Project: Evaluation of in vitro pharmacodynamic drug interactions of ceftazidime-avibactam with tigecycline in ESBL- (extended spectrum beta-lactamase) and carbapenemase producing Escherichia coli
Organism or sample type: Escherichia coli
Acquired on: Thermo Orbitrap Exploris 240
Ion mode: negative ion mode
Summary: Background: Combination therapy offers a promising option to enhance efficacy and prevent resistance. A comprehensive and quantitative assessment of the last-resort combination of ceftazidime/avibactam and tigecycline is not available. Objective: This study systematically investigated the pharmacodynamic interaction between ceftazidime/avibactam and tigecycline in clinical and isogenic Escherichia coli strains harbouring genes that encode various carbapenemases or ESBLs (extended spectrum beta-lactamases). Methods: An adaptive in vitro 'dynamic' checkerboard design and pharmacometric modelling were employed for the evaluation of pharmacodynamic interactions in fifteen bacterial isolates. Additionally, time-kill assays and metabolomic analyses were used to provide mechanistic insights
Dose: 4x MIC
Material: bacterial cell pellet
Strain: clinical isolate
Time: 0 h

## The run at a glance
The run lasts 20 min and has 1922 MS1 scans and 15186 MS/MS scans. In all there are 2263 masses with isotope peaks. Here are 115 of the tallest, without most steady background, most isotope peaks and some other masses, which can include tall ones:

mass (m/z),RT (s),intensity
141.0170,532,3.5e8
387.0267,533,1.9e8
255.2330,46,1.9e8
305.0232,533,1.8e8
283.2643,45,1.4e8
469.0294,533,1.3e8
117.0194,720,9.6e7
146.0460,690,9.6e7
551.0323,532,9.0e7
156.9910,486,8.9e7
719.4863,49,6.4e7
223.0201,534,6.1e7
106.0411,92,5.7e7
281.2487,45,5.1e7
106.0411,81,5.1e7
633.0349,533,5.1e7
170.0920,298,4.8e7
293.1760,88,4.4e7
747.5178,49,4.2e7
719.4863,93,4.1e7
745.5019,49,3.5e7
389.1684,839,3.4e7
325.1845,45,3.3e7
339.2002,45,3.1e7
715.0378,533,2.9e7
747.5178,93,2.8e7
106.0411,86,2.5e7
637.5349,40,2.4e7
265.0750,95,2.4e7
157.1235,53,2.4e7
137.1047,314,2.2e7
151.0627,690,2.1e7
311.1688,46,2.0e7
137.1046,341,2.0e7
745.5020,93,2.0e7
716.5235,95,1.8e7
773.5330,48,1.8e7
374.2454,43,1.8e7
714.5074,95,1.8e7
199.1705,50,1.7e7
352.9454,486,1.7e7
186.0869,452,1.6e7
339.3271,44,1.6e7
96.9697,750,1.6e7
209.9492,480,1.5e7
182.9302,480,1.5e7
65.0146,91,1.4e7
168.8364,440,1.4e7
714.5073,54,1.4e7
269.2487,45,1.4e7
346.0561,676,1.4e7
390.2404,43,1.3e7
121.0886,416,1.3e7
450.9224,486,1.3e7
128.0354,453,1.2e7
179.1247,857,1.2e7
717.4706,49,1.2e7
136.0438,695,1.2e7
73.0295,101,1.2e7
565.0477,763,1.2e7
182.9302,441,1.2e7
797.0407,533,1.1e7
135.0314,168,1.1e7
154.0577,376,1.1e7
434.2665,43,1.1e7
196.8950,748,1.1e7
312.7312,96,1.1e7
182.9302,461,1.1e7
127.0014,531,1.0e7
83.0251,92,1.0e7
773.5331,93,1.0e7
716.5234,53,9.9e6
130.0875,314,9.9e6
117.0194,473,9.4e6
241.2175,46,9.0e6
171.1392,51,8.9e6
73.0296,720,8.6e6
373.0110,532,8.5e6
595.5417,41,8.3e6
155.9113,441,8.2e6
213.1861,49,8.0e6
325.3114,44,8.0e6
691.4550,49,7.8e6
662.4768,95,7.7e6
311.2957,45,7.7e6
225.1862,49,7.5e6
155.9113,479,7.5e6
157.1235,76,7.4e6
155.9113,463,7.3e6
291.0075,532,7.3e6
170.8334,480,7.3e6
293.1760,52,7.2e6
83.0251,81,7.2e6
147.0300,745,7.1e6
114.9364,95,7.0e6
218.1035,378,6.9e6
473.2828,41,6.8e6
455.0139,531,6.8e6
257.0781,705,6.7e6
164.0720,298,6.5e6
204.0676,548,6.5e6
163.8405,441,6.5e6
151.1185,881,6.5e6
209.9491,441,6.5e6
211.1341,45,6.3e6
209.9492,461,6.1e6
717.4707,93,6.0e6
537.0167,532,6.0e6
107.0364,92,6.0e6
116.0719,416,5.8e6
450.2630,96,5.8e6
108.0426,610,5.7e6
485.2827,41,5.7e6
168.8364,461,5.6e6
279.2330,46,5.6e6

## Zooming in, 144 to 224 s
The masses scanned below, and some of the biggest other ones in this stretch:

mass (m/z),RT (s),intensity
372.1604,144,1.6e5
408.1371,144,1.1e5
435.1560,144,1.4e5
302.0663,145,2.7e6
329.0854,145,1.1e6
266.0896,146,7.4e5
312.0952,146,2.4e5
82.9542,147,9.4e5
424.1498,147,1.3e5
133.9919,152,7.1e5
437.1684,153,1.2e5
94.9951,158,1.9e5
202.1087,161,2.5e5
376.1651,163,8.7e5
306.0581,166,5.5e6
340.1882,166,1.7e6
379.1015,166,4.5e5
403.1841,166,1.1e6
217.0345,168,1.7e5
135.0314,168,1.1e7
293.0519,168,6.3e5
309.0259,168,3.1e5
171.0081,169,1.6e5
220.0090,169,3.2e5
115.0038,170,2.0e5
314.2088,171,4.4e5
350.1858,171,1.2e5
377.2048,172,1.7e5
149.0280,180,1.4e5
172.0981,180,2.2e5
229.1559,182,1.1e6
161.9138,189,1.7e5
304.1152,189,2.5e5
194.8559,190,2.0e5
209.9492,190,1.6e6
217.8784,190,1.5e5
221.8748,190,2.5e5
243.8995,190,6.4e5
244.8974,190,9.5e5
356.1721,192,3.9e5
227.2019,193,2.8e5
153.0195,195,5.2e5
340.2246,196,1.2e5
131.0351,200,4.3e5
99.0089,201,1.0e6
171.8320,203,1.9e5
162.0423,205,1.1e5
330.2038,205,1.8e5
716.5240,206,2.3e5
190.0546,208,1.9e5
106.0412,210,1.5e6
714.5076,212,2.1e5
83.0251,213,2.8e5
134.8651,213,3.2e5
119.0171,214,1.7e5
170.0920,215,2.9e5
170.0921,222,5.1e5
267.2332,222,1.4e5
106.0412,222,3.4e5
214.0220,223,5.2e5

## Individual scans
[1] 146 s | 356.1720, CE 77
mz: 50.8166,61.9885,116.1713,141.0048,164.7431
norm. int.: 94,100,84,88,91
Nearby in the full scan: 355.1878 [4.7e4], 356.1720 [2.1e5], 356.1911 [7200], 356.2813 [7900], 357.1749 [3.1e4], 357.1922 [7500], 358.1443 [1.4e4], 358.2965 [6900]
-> Tentative composition C17H26NO7-. This scan alone may not settle the call. Much of the strong signal is not assigned to this ion.

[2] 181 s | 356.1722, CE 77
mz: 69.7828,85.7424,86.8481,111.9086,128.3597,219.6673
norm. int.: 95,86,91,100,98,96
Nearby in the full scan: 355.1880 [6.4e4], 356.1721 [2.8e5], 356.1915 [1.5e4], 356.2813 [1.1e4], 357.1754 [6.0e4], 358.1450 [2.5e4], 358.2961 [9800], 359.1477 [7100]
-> Tentative composition C17H26NO7-. This scan alone may not settle the call. Much of the strong signal is not assigned to this ion.

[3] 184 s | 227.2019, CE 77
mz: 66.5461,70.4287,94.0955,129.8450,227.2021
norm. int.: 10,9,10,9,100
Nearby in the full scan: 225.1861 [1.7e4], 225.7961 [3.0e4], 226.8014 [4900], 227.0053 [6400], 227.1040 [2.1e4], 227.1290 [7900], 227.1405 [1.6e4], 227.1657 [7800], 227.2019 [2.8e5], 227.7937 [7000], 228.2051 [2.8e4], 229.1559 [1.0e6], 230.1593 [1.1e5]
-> The ion is C14H27O2-. This scan alone may not settle the call.

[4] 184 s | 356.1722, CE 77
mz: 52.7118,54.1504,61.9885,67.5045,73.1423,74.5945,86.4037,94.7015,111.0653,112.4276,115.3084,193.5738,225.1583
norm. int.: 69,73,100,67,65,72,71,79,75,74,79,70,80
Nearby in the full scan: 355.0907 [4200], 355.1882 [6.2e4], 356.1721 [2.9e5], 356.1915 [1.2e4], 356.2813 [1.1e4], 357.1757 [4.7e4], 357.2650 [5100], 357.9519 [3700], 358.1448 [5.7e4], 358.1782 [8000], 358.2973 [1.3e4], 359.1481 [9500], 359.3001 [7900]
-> Tentative composition C17H26NO7-. This scan alone may not settle the call. Much of the strong signal is not assigned to this ion.

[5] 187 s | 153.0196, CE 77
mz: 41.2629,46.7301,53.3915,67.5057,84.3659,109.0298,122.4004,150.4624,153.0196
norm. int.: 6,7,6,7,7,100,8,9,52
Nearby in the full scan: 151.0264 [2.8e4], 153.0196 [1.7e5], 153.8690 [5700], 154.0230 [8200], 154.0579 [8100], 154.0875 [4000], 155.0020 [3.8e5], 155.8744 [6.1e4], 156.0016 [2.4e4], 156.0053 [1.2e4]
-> Likely formula C7H6O4 ([M-H]-, ion C7H5O4-). This scan alone may not settle the call.
Annotated peaks: 109.0298 C6H5O2- (loss of CO2) | 153.0196 C7H5O4- precursor
Chance of each structure for C7H6O4 [M-H]-: 2,5-dihydroxybenzoic acid, O=C(O)c1cc(O)ccc1O: 0.43 | 2,4-Dihydroxybenzoic acid, O=C(O)c1ccc(O)cc1O: 0.06 | other: 0.51

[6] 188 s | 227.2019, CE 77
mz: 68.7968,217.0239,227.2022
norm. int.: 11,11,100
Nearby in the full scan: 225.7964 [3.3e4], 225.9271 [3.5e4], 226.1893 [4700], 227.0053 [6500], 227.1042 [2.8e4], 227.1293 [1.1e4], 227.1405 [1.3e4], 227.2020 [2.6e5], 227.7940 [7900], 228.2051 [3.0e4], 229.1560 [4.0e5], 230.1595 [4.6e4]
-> The ion is C14H27O2-. This scan alone may not settle the call.

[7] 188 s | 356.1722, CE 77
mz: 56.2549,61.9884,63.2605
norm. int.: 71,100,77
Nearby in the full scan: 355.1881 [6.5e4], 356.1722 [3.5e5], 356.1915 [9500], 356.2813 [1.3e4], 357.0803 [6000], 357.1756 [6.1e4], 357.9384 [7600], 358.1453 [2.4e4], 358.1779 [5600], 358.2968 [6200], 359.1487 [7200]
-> Tentative composition C17H26NO7-. This scan alone may not settle the call. Much of the strong signal is not assigned to this ion.

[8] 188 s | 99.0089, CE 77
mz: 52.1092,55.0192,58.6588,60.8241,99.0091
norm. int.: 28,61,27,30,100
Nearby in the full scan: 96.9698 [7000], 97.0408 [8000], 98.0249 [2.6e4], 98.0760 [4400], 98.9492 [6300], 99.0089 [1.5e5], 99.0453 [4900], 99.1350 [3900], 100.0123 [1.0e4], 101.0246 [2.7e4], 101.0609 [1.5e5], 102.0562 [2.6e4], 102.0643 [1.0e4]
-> The ion is C4H3O3-. This scan alone may not settle the call.

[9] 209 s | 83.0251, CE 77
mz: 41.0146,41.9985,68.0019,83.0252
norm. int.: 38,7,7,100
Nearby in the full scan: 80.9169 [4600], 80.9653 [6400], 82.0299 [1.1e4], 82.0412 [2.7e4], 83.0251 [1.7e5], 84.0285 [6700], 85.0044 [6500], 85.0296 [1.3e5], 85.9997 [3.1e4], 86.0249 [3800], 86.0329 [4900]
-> Likely formula C3H4N2O ([M-H]-, ion C3H3N2O-).
Annotated peaks: 41.9985 CNO- (loss of C2H3N) | 68.0019 C2N2O-• | 83.0252 C3H3N2O- precursor
Chance of each structure for C3H4N2O [M-H]-: N-cyanoacetamide, CC(=O)NC#N: 0.30 | other: 0.70

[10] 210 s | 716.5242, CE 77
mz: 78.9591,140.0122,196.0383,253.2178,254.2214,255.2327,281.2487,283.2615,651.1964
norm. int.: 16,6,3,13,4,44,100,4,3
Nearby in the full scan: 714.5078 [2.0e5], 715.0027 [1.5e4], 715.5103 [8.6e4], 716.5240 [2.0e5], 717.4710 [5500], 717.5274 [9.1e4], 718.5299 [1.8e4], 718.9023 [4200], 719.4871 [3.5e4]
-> Fragments are those of a phosphatidylethanolamine. Mass fits PE 16:0_18:1, C39H76NO8P, as [M-H]-. Double-bond positions are not determined.
Annotated peaks: 78.9591 O3P- | 140.0122 C2H7NO4P- | 253.2178 C16H29O2- | 255.2327 C16H31O2- | 281.2487 C18H33O2-

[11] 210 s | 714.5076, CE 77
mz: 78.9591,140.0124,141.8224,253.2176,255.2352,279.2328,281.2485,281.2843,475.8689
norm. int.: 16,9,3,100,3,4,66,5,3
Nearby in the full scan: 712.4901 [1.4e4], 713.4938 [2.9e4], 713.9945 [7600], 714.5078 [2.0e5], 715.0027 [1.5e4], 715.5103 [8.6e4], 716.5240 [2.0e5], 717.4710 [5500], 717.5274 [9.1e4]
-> Lipid: PE 16:1_18:1 (C39H74NO8P, [M-H]-).
Annotated peaks: 78.9591 O3P- | 140.0124 C2H7NO4P- | 253.2176 C16H29O2- | 279.2328 C18H31O2- | 281.2485 C18H33O2- | 281.2843 C19H37O-

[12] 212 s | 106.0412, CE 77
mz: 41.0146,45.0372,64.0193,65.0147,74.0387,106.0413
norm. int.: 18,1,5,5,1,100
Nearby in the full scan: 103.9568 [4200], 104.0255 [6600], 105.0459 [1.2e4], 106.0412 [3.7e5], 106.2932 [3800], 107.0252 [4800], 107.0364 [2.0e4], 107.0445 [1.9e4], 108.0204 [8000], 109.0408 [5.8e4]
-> The ion is C5H4N3-.
Annotated peaks: 64.0193 C4H2N- (loss of CH2N2) | 65.0147 C3HN2- (loss of C2H3N) | 106.0413 C5H4N3- precursor

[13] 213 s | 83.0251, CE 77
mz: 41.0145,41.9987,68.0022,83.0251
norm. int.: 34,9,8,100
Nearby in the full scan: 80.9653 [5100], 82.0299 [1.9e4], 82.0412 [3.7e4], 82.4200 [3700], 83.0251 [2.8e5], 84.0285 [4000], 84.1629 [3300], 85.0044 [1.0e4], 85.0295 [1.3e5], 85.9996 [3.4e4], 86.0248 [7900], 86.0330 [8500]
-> Likely formula C3H4N2O ([M-H]-, ion C3H3N2O-).
Annotated peaks: 41.9987 CNO- (loss of C2H3N) | 68.0022 C2N2O-• | 83.0251 C3H3N2O- precursor
Chance of each structure for C3H4N2O [M-H]-: N-cyanoacetamide, CC(=O)NC#N: 0.30 | other: 0.70

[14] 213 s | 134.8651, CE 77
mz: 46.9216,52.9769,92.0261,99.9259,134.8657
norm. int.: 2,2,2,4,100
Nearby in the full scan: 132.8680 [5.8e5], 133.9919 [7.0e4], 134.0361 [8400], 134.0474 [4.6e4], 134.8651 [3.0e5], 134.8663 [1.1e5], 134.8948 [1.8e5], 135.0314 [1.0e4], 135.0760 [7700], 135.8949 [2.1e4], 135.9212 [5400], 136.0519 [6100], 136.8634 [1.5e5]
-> Reads as inorganic or metal-containing ion. The spectrum may be mixed.

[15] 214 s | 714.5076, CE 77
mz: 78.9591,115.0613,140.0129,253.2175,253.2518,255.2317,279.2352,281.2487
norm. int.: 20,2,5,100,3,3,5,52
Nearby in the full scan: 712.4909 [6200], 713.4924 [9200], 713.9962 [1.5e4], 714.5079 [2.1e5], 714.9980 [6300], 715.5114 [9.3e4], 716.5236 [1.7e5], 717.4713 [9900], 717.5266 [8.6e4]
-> [M-H]- of PE 16:1_18:1, C39H74NO8P (rule-based lipid annotation). Double-bond positions are not determined.
Annotated peaks: 78.9591 O3P- | 140.0129 C2H7NO4P- | 253.2175 C16H29O2- | 281.2487 C18H33O2-

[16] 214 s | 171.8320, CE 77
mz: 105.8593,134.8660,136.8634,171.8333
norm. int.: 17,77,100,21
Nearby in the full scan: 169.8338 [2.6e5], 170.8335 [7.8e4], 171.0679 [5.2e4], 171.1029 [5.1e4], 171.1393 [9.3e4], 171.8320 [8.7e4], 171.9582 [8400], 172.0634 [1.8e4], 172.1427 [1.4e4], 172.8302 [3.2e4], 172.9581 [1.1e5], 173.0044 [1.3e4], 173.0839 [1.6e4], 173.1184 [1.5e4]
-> Reads as inorganic or metal-containing ion. This scan alone may not settle the call.

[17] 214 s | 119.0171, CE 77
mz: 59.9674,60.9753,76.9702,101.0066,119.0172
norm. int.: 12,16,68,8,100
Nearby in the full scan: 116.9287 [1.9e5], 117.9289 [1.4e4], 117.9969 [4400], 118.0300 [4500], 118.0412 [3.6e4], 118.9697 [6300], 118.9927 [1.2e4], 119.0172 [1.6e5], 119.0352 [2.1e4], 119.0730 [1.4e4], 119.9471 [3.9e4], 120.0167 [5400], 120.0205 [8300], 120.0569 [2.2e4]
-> Tentative composition C4H7O2S-. Class: Sulfonyls.
Annotated peaks: 60.9753 CHOS- (loss of C3H6O) | 76.9702 CHO2S- (loss of C3H6) | 101.0066 C4H5OS- (loss of H2O) | 119.0172 C4H7O2S- precursor

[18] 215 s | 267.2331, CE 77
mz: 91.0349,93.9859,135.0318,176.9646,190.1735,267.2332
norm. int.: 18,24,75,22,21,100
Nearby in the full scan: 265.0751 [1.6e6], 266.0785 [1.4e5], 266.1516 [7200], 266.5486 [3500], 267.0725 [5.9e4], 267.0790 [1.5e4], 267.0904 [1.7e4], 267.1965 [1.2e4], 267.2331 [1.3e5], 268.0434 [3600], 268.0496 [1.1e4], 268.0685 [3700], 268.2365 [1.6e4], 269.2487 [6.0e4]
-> Tentative composition C17H31O2-. Much of the strong signal is not assigned to this ion.

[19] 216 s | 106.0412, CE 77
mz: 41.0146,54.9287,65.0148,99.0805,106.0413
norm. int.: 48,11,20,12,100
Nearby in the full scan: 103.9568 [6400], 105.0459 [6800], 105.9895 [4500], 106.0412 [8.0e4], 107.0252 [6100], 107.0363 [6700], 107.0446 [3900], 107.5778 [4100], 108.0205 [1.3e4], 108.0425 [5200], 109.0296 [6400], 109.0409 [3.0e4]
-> Likely formula C5H5N3 ([M-H]-, ion C5H4N3-).
Annotated peaks: 65.0148 C3HN2- (loss of C2H3N) | 106.0413 C5H4N3- precursor

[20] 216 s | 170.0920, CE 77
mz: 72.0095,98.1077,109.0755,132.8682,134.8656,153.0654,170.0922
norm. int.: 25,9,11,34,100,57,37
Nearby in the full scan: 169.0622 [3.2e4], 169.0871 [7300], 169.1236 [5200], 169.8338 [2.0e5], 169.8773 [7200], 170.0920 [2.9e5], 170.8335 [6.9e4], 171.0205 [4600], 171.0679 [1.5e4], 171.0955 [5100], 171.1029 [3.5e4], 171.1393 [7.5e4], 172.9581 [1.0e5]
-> Losses from the precursor: NH3 to 153.0654.

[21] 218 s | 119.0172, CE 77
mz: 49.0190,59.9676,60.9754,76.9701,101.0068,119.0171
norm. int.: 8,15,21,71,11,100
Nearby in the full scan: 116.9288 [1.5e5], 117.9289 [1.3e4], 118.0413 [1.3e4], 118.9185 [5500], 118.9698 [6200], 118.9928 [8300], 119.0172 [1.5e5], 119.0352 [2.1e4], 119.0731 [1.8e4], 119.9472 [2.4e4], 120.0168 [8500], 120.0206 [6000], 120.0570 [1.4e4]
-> Tentative composition C4H7O2S-. Class: Sulfonyls.
Annotated peaks: 60.9754 CHOS- (loss of C3H6O) | 76.9701 CHO2S- (loss of C3H6) | 101.0068 C4H5OS- (loss of H2O) | 119.0171 C4H7O2S- precursor

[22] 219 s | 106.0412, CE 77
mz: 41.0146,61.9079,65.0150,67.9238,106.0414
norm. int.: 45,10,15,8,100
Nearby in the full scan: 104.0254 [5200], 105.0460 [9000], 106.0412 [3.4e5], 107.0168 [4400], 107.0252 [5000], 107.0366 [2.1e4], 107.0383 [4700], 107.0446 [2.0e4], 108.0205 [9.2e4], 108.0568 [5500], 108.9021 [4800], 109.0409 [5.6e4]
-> Likely formula C5H5N3 ([M-H]-, ion C5H4N3-).
Annotated peaks: 65.0150 C3HN2- (loss of C2H3N) | 106.0414 C5H4N3- precursor

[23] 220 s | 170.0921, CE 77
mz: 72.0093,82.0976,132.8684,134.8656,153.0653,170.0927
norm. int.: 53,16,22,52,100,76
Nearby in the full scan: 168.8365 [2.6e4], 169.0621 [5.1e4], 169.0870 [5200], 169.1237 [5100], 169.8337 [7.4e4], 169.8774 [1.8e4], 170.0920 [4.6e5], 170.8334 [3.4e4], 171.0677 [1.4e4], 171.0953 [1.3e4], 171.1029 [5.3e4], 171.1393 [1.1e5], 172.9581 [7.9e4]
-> Losses from the precursor: NH3 to 153.0653.

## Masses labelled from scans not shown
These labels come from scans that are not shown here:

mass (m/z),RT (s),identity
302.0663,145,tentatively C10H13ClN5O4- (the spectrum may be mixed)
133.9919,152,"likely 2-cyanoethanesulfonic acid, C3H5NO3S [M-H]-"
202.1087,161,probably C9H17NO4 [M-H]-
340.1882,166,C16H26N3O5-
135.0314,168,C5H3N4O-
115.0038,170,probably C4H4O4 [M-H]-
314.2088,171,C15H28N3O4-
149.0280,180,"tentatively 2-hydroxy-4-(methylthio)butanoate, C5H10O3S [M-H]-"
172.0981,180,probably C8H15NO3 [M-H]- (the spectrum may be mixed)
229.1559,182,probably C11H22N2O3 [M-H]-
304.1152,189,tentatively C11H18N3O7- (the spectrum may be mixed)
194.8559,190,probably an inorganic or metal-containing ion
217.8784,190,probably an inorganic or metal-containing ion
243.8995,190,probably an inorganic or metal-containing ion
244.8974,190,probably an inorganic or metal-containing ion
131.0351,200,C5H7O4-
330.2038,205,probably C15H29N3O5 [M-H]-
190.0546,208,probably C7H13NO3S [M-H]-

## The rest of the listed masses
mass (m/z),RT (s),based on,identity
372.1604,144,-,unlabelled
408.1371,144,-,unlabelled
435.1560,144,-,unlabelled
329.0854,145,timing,probably [M+NO3]- of the molecule that gives 302.0663 (tentatively C10H13N5O4)
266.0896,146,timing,probably [M-H]- of the molecule that gives 302.0663 (tentatively C10H13N5O4)
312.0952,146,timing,probably [M+HCOO]- of the molecule that gives 302.0663 (tentatively C10H13N5O4)
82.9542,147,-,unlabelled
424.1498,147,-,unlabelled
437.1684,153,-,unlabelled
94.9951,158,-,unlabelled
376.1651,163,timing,probably [M+Cl]- of the molecule that gives 340.1882 (C16H27N3O5)
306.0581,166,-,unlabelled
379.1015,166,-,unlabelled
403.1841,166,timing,probably [M+NO3]- of the molecule that gives 340.1882 (C16H27N3O5)
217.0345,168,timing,probably [M-H+CH3COONa]- of the molecule that gives 135.0314 (C5H4N4O)
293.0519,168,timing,probably [2M+Na-2H]- of the molecule that gives 135.0314 (C5H4N4O)
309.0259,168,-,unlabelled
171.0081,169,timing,probably [M+Cl]- of the molecule that gives 135.0314 (C5H4N4O)
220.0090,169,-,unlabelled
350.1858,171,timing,probably [M+Cl]- of the molecule that gives 314.2088 (C15H29N3O4)
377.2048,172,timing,probably [M+NO3]- of the molecule that gives 314.2088 (C15H29N3O4)
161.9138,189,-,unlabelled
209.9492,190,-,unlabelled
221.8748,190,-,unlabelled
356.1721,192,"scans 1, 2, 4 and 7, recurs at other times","tentatively C17H26NO7- (the spectrum may be mixed) (perhaps background, or a peak's tail)"
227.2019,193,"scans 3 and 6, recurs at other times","probably C14H27O2- (perhaps background, or a peak's tail)"
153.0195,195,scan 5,probably C7H6O4 [M-H]-
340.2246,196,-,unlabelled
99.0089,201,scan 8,probably C4H3O3-
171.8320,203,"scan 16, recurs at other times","probably an inorganic or metal-containing ion (perhaps background, or a peak's tail)"
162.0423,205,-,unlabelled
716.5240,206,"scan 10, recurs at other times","PE 16:0_18:1, C39H76NO8P [M-H]- (perhaps background, or a peak's tail)"
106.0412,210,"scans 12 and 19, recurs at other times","probably C5H5N3 [M-H]- (perhaps background, or a peak's tail)"
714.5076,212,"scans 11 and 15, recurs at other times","PE 16:1_18:1, C39H74NO8P [M-H]- (perhaps background, or a peak's tail)"
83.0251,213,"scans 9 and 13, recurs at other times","probably C3H4N2O [M-H]- (perhaps background, or a peak's tail)"
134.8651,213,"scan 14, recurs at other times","probably an inorganic or metal-containing ion (perhaps background, or a peak's tail)"
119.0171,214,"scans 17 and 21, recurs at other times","tentatively C4H7O2S- (perhaps background, or a peak's tail)"
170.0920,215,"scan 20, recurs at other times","unlabelled (perhaps background, or a peak's tail)"
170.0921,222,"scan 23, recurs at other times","unlabelled (perhaps background, or a peak's tail)"
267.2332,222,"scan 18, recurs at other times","tentatively C17H31O2- (the spectrum may be mixed) (perhaps background, or a peak's tail)"
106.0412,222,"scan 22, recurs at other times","probably C5H5N3 [M-H]- (perhaps background, or a peak's tail)"
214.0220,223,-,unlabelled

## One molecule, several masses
- At 145 s, 4 masses probably come from one molecule, C10H13N5O4: 302.0663 [M+Cl]-, 266.0896 [M-H]-, 312.0952 [M+HCOO]- and 329.0854 [M+NO3]-.
- At 166 s, 3 masses probably come from one molecule, C16H27N3O5: 340.1882 [M-H]-, 376.1651 [M+Cl]- and 403.1841 [M+NO3]-.
- At 168 s, 4 masses probably come from one molecule, C5H4N4O: 135.0314 [M-H]-, 171.0081 [M+Cl]-, 217.0345 [M-H+CH3COONa]- and 293.0519 [2M+Na-2H]-.
- At 171 s, 3 masses probably come from one molecule, C15H29N3O4: 314.2088 [M-H]-, 350.1858 [M+Cl]- and 377.2048 [M+NO3]-.